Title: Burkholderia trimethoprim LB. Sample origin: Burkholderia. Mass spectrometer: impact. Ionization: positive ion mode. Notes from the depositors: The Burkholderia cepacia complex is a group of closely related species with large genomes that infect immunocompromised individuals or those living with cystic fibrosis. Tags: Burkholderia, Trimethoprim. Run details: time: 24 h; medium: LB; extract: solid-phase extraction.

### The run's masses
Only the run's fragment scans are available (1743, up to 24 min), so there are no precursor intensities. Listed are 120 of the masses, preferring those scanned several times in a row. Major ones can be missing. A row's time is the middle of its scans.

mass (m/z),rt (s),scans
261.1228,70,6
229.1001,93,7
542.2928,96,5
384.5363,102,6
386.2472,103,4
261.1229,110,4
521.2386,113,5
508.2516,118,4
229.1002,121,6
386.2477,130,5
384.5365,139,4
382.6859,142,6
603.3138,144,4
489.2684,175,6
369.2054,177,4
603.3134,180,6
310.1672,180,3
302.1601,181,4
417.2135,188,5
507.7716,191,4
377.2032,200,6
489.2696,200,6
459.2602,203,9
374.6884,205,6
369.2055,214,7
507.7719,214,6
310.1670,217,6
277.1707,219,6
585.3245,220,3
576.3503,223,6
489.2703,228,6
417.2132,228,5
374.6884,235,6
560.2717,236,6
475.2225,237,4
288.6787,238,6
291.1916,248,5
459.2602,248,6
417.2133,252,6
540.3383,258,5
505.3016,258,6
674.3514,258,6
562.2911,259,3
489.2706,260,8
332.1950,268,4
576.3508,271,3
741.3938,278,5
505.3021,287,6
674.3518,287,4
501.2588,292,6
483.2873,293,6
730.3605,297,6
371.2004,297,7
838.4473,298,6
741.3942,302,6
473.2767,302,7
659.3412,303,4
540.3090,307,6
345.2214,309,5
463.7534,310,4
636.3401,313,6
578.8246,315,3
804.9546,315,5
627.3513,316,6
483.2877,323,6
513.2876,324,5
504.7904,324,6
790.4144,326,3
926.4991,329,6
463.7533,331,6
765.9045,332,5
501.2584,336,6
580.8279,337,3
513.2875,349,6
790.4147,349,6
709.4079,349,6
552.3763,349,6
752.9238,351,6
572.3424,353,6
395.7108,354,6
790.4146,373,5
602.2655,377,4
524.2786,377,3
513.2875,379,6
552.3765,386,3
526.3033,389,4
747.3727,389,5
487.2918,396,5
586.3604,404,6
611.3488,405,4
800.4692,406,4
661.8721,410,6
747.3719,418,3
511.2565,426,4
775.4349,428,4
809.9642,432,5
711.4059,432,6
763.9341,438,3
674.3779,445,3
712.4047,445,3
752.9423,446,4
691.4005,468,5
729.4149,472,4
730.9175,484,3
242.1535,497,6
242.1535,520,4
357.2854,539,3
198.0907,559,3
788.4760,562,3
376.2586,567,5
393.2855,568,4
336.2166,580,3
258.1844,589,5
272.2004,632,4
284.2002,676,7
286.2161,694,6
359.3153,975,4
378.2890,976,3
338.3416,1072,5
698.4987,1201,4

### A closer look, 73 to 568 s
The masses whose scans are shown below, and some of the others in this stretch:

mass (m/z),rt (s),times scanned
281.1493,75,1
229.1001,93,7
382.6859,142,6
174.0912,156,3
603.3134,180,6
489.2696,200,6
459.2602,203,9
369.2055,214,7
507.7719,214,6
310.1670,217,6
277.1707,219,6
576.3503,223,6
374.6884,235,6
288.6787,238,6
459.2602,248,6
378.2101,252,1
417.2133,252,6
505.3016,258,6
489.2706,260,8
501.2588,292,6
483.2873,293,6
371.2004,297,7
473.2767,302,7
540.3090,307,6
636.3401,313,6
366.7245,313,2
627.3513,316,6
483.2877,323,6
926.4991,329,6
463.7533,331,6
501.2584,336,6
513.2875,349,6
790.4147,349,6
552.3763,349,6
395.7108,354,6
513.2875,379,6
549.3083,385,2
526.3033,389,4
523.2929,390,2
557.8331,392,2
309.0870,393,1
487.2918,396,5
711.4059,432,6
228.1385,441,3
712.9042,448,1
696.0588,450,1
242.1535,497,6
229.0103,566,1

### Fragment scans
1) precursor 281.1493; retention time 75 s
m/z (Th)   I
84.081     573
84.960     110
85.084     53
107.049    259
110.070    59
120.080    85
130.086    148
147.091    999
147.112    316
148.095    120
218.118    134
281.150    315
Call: Assigned ions: 147.091 C9H11N2+, 84.081 C5H10N+. Likely formula C14H20N2O4 ([M+H]+, ion C14H21N2O4+). Estimated probability 0.95. Class: Carboxylic acids and derivatives.
Ranked candidates for C14H20N2O4 [M+H]+:
- NCCCCC(NC(=O)Cc1ccc(O)cc1)C(=O)O (in silico) (0.05)
- NC(CCCCNC(=O)Cc1ccccc1O)C(=O)O (in silico) (0.05)
- something else (0.90)

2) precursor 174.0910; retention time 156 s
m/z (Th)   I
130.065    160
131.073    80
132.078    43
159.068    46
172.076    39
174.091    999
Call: Likely formula C11H11NO ([M+H]+, ion C11H12NO+). Estimated probability 0.75.

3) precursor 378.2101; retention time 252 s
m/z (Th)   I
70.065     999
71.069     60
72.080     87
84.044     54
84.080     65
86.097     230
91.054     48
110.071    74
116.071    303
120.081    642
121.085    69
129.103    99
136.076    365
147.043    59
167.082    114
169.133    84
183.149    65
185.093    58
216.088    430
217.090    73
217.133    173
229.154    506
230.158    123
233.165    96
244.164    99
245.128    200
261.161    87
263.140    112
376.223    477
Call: Small ions: 136.076 C8H10NO+, 120.081 C8H10N+, 116.071 C5H10NO2+, 86.097 C5H12N+, 70.065 C4H8N+. Formula: undetermined. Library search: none.

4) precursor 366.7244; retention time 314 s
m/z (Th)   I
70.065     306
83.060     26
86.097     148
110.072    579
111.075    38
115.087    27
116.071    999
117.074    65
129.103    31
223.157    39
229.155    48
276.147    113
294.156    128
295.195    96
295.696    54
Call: Small ions: 116.071 C5H10NO2+, 86.097 C5H12N+, 70.065 C4H8N+. Formula: undetermined. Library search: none.

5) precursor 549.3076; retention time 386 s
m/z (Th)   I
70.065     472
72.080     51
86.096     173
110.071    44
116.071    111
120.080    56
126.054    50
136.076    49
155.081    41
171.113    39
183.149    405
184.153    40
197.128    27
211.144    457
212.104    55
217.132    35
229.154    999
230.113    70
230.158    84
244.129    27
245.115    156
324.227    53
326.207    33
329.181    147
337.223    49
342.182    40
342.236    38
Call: Small ions: 120.080 C8H10N+, 116.071 C5H10NO2+, 86.096 C5H12N+, 72.080 C4H10N+, 70.065 C4H8N+. Formula: undetermined. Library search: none.

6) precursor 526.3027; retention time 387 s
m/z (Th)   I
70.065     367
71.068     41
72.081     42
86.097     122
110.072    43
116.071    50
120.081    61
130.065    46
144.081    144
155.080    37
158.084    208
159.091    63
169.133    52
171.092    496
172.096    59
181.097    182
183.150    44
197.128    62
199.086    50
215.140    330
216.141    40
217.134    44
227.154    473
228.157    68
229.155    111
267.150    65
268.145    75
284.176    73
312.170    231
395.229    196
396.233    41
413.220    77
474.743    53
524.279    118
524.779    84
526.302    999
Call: Assigned product ions: 395.229 C19H31N4O5+, 312.170 C18H22N3O2+, 227.154 C15H19N2+, 215.140 C10H19N2O3+, 171.092 C11H11N2+, 70.065 C4H8N+. Tentative composition C28H40N5O5+. Estimated probability 0.66.
Ranked candidates for C28H39N5O5 [M+H]+:
- CC(C)CC1NC(C(=O)NCC(=O)N2CCCC2C(=O)NC(C(=O)O)C(C)C)Cc2c[nH]c3cccc1c23 (in silico) (0.11)
- something else (0.89)

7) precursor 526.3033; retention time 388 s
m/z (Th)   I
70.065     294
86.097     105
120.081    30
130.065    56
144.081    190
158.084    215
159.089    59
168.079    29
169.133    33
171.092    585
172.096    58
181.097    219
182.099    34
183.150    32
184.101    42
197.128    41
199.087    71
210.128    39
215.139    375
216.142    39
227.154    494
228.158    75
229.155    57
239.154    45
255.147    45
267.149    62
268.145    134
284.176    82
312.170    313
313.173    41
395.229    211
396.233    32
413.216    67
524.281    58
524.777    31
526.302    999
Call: Tentative composition C28H40N5O5+. Estimated probability 0.66.
Ranked candidates for C28H39N5O5 [M+H]+:
- CC(C)CC1NC(C(=O)NCC(=O)N2CCCC2C(=O)NC(C(=O)O)C(C)C)Cc2c[nH]c3cccc1c23 (in silico) (0.11)
- something else (0.89)

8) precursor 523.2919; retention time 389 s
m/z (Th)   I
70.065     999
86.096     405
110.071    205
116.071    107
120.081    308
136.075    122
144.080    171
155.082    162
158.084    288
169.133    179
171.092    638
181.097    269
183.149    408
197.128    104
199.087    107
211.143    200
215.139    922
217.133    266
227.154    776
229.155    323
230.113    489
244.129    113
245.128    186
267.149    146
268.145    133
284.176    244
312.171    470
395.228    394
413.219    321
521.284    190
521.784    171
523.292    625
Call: Small ions: 171.092 C11H11N2+, 144.080 C10H10N+, 120.081 C8H10N+, 86.096 C5H12N+, 70.065 C4H8N+. Formula: undetermined. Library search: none.

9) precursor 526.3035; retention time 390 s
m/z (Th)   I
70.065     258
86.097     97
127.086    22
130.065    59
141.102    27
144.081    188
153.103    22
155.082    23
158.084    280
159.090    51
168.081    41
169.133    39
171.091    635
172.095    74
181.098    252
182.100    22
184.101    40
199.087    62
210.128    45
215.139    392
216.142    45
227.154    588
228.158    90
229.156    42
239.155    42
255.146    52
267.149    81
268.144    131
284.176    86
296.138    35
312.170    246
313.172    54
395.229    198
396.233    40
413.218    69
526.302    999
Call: Fragment formulas: 227.154 C15H19N2+, 215.139 C10H19N2O3+, 171.091 C11H11N2+. Tentative composition C28H40N5O5+. Estimated probability 0.66.
Ranked candidates for C28H39N5O5 [M+H]+:
- CC(C)CC1NC(C(=O)NCC(=O)N2CCCC2C(=O)NC(C(=O)O)C(C)C)Cc2c[nH]c3cccc1c23 (in silico) (0.11)
- something else (0.89)

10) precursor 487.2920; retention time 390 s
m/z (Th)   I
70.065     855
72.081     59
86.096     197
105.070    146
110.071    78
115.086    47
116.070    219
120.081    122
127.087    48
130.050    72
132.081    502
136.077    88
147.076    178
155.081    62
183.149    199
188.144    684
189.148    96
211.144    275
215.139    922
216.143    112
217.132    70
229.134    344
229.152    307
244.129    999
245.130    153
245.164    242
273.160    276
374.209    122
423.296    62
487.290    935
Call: Likely formula C26H38N4O5 ([M+H]+, ion C26H39N4O5+). A better scan would help confirm this. Estimated probability 0.71.

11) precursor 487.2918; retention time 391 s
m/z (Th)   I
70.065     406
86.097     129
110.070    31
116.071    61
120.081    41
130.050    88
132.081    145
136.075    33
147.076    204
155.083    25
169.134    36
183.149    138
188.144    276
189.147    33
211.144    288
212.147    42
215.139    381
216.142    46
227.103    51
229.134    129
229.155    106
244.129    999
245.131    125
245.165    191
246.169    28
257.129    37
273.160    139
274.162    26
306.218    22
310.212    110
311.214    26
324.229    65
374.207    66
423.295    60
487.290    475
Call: Likely formula C26H38N4O5 ([M+H]+, ion C26H39N4O5+). A better scan would help confirm this. Estimated probability 0.72.

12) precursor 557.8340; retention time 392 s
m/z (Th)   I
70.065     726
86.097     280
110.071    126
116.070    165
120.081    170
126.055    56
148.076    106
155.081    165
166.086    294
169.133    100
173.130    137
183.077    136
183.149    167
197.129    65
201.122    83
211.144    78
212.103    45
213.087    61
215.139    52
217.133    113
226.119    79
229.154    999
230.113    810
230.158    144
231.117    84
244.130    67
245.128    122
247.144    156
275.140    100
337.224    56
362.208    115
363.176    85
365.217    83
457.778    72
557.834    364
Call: Small ions: 155.081 C7H11N2O2+, 120.081 C8H10N+, 116.070 C5H10NO2+, 86.097 C5H12N+, 70.065 C4H8N+. Formula: undetermined. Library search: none.

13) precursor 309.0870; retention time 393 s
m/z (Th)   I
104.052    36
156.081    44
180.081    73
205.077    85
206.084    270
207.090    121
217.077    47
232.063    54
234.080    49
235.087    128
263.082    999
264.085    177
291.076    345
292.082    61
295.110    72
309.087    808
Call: Fragment formulas: 291.076 C17H11N2O3+, 263.082 C16H11N2O2+, 235.087 C15H11N2O+, 217.077 C15H9N2+, 180.081 C13H10N+, 156.081 C11H10N+. Likely formula C17H12N2O4 ([M+H]+, ion C17H13N2O4+). Estimated probability 0.99. Class: Harmala alkaloids.
Ranked candidates for C17H12N2O4 [M+H]+:
- Flazin, O=C(O)c1cc2c([nH]c3ccccc32)c(-c2ccc(CO)o2)n1 (0.47)
- Chaetominedione, O=c1[nH]c(=O)c(-c2ccc(CO)o2)c2[nH]c3ccccc3cc1-2 (0.10)
- O=C(O)c1cccc2[nH]c(C=Cc3ccc4c(c3)OOC4)nc12 (0.08)
- O=C1c2ncccc2-c2[nH]c(=O)c3cc(CO)c(CO)cc3c21 (0.03)
- something else (0.32)

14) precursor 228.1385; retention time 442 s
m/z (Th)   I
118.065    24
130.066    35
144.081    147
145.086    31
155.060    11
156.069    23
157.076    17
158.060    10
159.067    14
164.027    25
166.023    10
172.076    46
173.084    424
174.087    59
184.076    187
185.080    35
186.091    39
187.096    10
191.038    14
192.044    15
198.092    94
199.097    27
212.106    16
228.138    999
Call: Assigned product ions: 198.092 C13H12NO+, 186.091 C12H12NO+, 184.076 C12H10NO+, 172.076 C11H10NO+, 144.081 C10H10N+, 130.066 C9H8N+. Level 4: C15H17NO | [M+H]+.

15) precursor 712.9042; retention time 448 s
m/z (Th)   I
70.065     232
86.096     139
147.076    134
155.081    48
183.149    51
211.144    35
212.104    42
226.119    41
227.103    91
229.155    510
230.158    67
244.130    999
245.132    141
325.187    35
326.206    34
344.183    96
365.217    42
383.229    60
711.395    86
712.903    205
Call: Small ions: 147.076 C5H11N2O3+, 86.096 C5H12N+, 70.065 C4H8N+. Formula: undetermined. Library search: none.

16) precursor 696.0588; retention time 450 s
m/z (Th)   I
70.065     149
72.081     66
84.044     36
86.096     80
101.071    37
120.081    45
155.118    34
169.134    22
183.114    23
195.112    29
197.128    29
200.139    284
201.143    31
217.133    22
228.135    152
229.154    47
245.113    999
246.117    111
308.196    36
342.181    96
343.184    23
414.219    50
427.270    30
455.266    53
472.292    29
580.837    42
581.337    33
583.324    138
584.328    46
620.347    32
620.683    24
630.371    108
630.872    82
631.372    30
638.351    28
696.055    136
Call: Small ions: 86.096 C5H12N+, 72.081 C4H10N+, 70.065 C4H8N+. Formula: undetermined. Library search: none.

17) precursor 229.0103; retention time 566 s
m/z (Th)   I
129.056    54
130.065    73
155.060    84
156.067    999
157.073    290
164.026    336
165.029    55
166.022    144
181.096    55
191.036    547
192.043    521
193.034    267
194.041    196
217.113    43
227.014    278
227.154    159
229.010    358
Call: Losses from the precursor: HCl to 193.034. Tentative composition C10H9Cl2N2+. What was isolated is the M+2 isotope of that ion.

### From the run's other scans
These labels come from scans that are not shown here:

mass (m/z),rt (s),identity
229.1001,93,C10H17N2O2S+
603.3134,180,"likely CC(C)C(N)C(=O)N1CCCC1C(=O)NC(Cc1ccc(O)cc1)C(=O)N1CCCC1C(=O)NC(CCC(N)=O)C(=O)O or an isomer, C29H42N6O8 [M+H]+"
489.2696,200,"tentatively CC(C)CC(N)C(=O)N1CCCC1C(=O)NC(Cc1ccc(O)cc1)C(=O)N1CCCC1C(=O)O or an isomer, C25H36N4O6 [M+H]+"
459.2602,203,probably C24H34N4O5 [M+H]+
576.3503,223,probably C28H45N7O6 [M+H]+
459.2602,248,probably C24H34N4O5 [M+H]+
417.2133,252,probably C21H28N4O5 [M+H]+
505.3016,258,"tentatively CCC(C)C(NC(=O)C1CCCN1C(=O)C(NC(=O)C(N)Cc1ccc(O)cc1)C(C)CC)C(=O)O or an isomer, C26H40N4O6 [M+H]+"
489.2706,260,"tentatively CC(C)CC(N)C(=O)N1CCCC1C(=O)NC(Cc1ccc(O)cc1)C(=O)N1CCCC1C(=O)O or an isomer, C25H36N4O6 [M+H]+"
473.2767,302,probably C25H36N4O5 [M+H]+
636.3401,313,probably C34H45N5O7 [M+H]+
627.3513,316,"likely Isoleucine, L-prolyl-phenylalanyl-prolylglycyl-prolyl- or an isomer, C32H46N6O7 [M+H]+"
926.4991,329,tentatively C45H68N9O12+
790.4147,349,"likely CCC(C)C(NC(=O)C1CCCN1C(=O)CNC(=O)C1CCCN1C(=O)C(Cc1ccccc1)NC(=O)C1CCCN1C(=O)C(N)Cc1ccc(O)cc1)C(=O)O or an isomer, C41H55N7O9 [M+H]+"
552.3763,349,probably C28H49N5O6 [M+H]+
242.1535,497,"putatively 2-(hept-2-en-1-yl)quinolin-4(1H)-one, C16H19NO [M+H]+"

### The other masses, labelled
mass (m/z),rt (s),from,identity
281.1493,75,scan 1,probably C14H20N2O4 [M+H]+
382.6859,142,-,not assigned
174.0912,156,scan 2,probably C11H11NO [M+H]+
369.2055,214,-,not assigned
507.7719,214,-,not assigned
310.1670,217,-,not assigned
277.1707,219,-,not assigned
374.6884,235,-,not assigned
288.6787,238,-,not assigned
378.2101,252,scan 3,not assigned
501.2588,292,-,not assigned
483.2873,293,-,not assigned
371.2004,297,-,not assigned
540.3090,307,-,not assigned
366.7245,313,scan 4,not assigned
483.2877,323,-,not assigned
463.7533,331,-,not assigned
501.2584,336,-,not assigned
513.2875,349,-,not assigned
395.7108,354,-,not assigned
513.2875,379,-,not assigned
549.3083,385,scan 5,not assigned
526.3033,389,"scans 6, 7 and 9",tentatively C28H40N5O5+
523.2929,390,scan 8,not assigned
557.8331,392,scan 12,not assigned
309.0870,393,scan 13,probably C17H12N2O4 [M+H]+
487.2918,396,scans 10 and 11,probably C26H38N4O5 [M+H]+
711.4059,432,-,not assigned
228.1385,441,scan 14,probably C15H17NO [M+H]+
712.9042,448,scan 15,not assigned
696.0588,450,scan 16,not assigned
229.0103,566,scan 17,perhaps an isotope peak of C10H9Cl2N2+